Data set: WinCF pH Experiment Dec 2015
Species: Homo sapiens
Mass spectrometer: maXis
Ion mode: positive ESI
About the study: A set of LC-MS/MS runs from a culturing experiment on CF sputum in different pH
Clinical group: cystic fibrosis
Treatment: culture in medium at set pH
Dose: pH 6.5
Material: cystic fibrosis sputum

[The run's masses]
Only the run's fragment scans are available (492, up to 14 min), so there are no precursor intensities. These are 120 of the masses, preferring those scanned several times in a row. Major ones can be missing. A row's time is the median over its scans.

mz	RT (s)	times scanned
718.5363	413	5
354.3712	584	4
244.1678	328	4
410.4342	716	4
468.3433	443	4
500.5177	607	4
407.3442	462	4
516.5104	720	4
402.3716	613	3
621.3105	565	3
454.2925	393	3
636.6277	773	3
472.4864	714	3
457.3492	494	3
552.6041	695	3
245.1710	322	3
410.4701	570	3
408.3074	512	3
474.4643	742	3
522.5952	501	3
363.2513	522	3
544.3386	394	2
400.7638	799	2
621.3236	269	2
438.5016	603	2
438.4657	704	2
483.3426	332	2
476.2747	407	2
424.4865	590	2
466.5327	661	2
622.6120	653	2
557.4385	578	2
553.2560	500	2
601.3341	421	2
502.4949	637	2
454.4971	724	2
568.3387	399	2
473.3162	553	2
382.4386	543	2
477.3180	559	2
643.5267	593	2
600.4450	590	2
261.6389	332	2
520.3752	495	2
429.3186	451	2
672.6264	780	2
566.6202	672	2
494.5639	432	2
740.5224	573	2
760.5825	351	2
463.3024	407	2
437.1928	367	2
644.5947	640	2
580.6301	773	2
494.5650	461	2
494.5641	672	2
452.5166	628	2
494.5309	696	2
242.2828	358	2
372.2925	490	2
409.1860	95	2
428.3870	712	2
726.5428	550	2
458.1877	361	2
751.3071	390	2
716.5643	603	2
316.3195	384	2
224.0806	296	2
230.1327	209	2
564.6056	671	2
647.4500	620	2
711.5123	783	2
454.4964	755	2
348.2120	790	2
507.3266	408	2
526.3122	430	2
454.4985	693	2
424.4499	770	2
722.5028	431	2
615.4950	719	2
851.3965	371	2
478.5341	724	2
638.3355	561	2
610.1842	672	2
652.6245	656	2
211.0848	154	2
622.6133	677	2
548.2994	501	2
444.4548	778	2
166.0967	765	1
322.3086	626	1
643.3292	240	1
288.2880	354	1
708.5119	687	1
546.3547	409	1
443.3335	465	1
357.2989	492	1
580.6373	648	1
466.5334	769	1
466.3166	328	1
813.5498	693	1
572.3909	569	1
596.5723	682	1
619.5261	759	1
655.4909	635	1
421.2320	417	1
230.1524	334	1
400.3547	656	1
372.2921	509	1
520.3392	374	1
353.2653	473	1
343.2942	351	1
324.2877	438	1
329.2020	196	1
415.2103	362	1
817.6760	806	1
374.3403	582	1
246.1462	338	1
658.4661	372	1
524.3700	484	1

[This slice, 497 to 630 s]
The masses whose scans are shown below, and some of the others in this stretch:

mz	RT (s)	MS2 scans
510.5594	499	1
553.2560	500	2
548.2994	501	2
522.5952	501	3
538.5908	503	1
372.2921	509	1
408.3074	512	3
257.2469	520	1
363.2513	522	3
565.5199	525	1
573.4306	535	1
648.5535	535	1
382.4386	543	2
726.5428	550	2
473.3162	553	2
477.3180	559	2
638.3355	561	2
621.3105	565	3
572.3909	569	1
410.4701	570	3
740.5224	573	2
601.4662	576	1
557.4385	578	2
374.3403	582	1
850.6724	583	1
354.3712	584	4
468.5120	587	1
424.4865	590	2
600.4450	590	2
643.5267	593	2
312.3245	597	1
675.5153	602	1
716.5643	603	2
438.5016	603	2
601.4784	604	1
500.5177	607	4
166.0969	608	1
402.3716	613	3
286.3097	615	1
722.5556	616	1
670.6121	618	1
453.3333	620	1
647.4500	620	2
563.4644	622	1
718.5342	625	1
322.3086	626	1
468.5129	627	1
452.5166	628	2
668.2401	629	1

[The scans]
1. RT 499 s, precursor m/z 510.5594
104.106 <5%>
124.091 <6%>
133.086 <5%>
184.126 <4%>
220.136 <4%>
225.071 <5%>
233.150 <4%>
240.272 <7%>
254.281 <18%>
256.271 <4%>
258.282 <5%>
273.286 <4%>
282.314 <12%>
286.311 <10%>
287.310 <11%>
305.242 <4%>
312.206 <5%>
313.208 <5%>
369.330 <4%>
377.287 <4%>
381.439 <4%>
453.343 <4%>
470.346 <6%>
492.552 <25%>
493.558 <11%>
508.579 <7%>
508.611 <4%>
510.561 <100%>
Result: Best ion formula, uncertain: C34H72NO+.

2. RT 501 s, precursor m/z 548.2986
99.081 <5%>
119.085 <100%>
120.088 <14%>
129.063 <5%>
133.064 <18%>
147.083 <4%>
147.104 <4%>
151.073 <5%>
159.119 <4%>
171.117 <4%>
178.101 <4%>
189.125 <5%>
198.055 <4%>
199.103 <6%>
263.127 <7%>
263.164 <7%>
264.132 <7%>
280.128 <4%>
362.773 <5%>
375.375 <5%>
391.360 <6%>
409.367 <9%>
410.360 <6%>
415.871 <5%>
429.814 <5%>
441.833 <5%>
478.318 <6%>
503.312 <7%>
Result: Best ion formula, uncertain: C34H38N5O2+. Confidence 0.59.
Assigned peaks:
  263.127 = C16H15N4+
  198.055 = C12H8NO2+
  171.117 = C13H15+
  133.064 = C9H9O+
  119.085 = C9H11+
  99.081 = C6H11O+

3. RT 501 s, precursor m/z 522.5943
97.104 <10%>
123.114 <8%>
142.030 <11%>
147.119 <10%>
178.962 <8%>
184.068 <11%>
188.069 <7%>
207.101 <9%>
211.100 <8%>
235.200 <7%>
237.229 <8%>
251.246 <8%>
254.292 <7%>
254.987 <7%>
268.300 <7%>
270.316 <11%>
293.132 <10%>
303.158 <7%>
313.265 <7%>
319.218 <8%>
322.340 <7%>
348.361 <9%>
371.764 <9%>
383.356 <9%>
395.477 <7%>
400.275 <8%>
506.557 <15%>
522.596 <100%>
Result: Best ion formula, uncertain: C36H76N+.

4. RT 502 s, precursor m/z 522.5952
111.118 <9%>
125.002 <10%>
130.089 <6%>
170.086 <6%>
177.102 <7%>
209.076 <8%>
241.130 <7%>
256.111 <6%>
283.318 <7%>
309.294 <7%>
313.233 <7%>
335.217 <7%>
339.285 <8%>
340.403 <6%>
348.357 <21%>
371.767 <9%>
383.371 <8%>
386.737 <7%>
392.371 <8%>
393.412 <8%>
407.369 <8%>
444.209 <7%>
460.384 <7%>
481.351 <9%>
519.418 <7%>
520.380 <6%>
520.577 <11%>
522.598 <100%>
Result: Best ion formula, uncertain: C36H76N+.

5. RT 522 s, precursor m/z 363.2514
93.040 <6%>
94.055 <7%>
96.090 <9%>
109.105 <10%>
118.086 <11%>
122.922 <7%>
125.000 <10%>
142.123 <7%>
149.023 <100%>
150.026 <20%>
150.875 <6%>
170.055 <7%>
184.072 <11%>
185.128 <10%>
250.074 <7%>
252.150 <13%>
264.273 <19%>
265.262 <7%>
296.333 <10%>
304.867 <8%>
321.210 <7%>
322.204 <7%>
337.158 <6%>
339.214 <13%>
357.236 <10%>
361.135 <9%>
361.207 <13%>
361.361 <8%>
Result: Best ion formula, uncertain: C22H35O4+. Confidence 0.89. Class: Benzene and substituted derivatives.
Assigned peaks:
  149.023 = C8H5O3+

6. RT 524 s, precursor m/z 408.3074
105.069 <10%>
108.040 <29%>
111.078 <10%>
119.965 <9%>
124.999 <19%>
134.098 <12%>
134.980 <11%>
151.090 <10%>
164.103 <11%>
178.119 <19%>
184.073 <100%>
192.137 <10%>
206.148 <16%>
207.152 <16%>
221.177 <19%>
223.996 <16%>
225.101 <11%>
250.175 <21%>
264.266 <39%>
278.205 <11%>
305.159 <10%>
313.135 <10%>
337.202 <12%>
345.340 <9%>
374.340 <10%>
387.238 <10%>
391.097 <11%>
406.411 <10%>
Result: Small ions: 105.069 C8H9+. Tentative formulas, best first: C24H42NO4+, score 0.49. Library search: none.

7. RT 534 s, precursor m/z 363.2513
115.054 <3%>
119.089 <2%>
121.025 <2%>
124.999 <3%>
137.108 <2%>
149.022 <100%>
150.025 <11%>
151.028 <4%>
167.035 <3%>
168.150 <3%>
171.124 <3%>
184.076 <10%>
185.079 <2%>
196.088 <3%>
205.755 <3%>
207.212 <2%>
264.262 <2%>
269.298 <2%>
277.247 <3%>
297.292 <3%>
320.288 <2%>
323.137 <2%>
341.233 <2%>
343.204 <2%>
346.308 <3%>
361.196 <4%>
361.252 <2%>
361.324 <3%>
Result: Likely Diheptyl phthalate, CCCCCCCOC(=O)c1ccccc1C(=O)OCCCCCCC or a close isomer (C22H34O4, [M+H]+). A better scan would help confirm this. Confidence 0.81.
Assigned peaks:
  149.022 = C8H5O3+
Ranked candidates for C22H34O4 [M+H]+:
  Diheptyl phthalate, CCCCCCCOC(=O)c1ccccc1C(=O)OCCCCCCC (0.08)
  2-tetradecoxycarbonylbenzoic acid, CCCCCCCCCCCCCCOC(=O)c1ccccc1C(=O)O (0.04)
  Hexyl octyl phthalate, CCCCCCCCOC(=O)c1ccccc1C(=O)OCCCCCC (0.04)
  2-O-nonyl 1-O-pentyl benzene-1,2-dicarboxylate, CCCCCCCCCOC(=O)c1ccccc1C(=O)OCCCCC (0.04)
  2-O-heptan-4-yl 1-O-heptyl benzene-1,2-dicarboxylate, CCCCCCCOC(=O)c1ccccc1C(=O)OC(CCC)CCC (0.04)
  other (0.76)

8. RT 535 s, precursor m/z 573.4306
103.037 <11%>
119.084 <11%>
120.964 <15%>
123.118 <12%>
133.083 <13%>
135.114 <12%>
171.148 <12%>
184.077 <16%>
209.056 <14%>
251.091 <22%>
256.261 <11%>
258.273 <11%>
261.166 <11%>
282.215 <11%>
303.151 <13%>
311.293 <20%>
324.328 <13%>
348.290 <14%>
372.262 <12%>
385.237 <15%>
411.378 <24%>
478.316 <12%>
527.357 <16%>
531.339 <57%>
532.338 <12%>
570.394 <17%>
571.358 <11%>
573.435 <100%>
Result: Precursor loses C6H10O5 to 411.378. Small ions: 103.037 C4H7O3+. Formula: undetermined. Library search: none.

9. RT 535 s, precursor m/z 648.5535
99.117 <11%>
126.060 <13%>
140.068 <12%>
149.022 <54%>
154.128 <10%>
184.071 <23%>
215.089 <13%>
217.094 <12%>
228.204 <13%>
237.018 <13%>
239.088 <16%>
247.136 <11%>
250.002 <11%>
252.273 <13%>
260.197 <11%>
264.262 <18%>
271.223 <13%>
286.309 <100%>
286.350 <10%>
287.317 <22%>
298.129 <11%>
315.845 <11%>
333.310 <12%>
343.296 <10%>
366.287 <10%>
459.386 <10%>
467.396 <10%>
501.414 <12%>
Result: Best ion formula, uncertain: C40H74NO5+. Confidence 0.82.
Assigned peaks:
  501.414 = C32H55NO3+•
  343.296 = C24H39O+
  286.309 = C18H40NO+
  215.089 = C10H15O5+
  149.022 = C8H5O3+
  99.117 = C7H15+

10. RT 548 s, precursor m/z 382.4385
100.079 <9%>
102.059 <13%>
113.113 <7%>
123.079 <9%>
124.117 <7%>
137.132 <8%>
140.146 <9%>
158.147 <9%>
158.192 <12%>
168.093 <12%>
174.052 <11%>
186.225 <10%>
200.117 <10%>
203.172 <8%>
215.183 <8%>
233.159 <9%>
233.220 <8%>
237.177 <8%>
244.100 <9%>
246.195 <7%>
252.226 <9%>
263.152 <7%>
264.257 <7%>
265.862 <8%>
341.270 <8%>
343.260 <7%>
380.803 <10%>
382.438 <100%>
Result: Best ion formula, uncertain: C26H56N+. A better scan would help confirm this.

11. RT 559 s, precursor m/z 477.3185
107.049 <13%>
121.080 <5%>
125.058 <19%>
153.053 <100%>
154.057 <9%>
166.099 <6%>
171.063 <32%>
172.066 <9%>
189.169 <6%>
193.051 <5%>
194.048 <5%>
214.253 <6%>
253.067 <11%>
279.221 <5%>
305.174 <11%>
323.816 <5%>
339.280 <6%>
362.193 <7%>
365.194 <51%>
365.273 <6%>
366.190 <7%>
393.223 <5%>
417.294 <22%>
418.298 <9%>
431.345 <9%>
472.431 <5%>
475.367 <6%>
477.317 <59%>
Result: Ion C26H46NaO6+, likely [M+Na]+ of C26H46O6; structure open. Confidence 0.85.
Assigned peaks:
  477.317 = precursor
  417.294 = C24H42NaO4+ loss of C2H4O2
  393.223 = C20H34NaO6+ loss of C6H12
  365.194 = C18H30NaO6+
  253.067 = C10H14NaO6+
  171.063 = C8H11O4+
  153.053 = C8H9O3+
  125.058 = C5H10NaO2+
  107.049 = C7H7O+
Ranked candidates for C26H46O6 [M+Na]+:
  CCCCC(CC)COC(=O)C1CCC(OC(C)=O)CC1C(=O)OCC(CC)CCCC (in silico) (0.06)
  CCCCC(CC)COC(=O)C1CC(OC(C)=O)CC(C(=O)OCC(CC)CCCC)C1 (in silico) (0.04)
  other (0.90)

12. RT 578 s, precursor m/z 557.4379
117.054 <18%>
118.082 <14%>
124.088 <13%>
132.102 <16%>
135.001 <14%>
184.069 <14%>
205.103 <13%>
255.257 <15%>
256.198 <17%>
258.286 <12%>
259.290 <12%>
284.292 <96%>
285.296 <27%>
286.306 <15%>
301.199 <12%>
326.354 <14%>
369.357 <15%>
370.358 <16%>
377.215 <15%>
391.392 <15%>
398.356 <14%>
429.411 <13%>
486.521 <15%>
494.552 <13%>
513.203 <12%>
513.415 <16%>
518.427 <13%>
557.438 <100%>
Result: Small ions: 132.102 C6H14NO2+, 117.054 C5H9O3+. Formula: undetermined. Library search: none.

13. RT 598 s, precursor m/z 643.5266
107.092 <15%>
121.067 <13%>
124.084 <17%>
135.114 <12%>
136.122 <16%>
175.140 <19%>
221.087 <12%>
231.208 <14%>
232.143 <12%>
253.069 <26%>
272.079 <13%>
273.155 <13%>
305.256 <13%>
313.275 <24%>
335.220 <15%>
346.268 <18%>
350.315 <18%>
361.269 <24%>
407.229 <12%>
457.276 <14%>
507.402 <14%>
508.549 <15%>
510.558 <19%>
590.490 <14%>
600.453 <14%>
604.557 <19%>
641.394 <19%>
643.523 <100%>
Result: Best ion formula, uncertain: C41H71O5+. Some main peaks are unassigned, so the spectrum may be mixed.

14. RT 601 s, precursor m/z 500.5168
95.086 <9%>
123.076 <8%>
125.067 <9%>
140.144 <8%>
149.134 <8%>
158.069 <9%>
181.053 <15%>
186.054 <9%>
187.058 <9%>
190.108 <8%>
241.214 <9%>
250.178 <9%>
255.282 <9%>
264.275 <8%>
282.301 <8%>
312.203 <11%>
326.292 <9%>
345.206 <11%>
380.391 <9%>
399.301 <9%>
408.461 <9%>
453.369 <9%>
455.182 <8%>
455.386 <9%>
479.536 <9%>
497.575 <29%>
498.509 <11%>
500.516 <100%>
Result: Small ions: 140.144 C9H18N+, 95.086 C7H11+. Formula: undetermined. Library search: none.

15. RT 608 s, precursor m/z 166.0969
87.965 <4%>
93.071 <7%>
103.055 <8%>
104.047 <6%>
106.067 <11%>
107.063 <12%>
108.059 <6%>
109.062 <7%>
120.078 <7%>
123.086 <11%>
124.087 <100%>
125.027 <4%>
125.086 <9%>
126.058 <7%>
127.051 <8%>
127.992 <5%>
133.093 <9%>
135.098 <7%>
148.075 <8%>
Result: Ion C8H12N3O+, likely [M+H]+ of C8H11N3O; structure open. A better scan would help confirm this. Confidence 0.75.
Assigned peaks:
  124.087 = C6H10N3+ loss of C2H2O

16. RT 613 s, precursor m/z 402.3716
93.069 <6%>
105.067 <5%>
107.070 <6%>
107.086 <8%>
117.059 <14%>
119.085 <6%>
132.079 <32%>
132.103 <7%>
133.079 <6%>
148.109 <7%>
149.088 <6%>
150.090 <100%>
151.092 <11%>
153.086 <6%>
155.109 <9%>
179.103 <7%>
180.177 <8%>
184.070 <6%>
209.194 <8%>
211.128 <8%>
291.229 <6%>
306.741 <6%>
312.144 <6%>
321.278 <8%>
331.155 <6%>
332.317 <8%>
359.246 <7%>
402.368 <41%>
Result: Best ion formula, uncertain: C27H48NO+. Confidence 0.59.
Assigned peaks:
  402.368 = precursor
  150.090 = C9H12NO+
  119.085 = C9H11+
  107.086 = C8H11+
  93.069 = C7H9+

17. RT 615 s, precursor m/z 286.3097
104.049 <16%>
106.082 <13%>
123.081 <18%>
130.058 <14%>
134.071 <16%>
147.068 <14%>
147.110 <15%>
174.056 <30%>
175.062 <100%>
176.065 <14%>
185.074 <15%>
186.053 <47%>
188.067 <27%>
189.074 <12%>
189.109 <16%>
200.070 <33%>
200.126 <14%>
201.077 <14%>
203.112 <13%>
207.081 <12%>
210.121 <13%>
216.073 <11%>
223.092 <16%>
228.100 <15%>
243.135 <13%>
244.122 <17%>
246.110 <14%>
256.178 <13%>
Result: Formula: undetermined. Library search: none.

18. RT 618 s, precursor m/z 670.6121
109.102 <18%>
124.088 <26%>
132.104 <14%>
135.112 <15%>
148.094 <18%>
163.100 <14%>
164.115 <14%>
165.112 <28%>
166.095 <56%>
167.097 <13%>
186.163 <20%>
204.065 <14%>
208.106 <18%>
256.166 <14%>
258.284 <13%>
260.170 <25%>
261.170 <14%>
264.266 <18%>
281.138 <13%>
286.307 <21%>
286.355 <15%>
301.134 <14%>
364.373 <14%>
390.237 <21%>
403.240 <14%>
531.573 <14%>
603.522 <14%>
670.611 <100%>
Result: Best ion formula, uncertain: C42H81NNaO3+. Another ion of the same compound would help confirm this.

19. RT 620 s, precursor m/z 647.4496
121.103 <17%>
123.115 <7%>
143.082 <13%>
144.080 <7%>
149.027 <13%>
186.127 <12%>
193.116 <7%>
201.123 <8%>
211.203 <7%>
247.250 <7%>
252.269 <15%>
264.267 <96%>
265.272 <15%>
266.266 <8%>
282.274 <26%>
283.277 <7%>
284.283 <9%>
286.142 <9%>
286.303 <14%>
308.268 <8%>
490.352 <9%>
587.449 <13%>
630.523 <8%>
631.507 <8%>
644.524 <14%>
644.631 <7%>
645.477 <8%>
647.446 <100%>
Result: Best ion formula, uncertain: C36H64NaO8+. Another ion of the same compound would help confirm this. Some main peaks are unassigned, so the spectrum may be mixed.

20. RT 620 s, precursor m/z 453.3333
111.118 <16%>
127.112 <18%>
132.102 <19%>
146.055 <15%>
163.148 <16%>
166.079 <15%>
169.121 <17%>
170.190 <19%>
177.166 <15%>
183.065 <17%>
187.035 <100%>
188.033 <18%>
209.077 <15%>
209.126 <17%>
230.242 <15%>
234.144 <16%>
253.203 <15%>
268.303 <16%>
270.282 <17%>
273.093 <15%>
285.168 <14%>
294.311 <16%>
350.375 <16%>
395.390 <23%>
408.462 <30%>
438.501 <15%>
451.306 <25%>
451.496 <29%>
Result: Best ion formula, uncertain: C30H45O3+. Some main peaks are unassigned, so the spectrum may be mixed.

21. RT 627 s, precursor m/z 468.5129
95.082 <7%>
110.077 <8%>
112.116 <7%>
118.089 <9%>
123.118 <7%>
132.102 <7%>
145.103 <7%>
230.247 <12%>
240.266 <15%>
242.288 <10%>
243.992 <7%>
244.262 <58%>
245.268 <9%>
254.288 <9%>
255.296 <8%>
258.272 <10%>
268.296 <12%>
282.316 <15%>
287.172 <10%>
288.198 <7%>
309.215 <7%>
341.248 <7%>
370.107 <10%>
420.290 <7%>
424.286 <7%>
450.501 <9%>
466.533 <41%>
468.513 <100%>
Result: Best ion formula, uncertain: C31H66NO+. A better scan would help confirm this.

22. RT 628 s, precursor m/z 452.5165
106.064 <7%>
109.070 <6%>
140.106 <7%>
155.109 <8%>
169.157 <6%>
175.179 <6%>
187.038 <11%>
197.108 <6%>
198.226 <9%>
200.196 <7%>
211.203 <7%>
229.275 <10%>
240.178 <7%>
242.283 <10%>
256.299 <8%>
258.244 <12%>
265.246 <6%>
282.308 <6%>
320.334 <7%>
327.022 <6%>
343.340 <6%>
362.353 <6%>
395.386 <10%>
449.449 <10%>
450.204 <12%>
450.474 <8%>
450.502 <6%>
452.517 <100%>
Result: Best ion formula, uncertain: C31H66N+.

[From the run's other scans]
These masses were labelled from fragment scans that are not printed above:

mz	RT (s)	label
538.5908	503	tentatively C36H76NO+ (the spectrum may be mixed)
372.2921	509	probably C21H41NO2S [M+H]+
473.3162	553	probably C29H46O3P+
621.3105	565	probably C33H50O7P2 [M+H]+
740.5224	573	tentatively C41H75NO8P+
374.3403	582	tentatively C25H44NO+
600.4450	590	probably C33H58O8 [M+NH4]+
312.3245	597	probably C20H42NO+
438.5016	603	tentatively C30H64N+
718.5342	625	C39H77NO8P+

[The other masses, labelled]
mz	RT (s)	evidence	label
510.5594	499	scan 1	tentatively C34H72NO+
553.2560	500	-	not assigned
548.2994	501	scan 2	tentatively C34H38N5O2+
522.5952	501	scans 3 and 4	tentatively C36H76N+
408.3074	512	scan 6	not assigned
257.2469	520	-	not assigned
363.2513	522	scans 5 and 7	likely Diheptyl phthalate or an isomer, C22H34O4 [M+H]+, usually a lab contaminant
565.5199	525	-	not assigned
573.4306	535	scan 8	not assigned
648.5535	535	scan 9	tentatively C40H74NO5+
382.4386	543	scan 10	tentatively C26H56N+
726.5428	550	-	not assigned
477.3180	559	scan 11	probably C26H46O6 [M+Na]+
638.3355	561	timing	probably [M+NH4]+ of the molecule that gives 621.3105 (C33H50O7P2)
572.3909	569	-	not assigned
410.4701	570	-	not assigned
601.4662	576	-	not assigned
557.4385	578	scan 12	not assigned
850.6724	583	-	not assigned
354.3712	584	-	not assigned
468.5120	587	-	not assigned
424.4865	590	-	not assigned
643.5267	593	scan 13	tentatively C41H71O5+ (the spectrum may be mixed)
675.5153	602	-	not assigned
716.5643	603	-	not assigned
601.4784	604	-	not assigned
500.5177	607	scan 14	not assigned
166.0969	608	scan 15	probably C8H11N3O [M+H]+
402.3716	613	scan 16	tentatively C27H48NO+
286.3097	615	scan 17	not assigned
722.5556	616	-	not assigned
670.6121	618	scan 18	tentatively C42H81NNaO3+
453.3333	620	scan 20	tentatively C30H45O3+ (the spectrum may be mixed)
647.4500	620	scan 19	tentatively C36H64NaO8+ (the spectrum may be mixed)
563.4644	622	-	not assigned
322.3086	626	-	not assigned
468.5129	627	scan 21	tentatively C31H66NO+
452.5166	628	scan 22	tentatively C31H66N+
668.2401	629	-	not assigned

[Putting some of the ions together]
- At 565 s, 2 masses probably come from one molecule, C33H50O7P2: 621.3105 [M+H]+ and 638.3355 [M+NH4]+.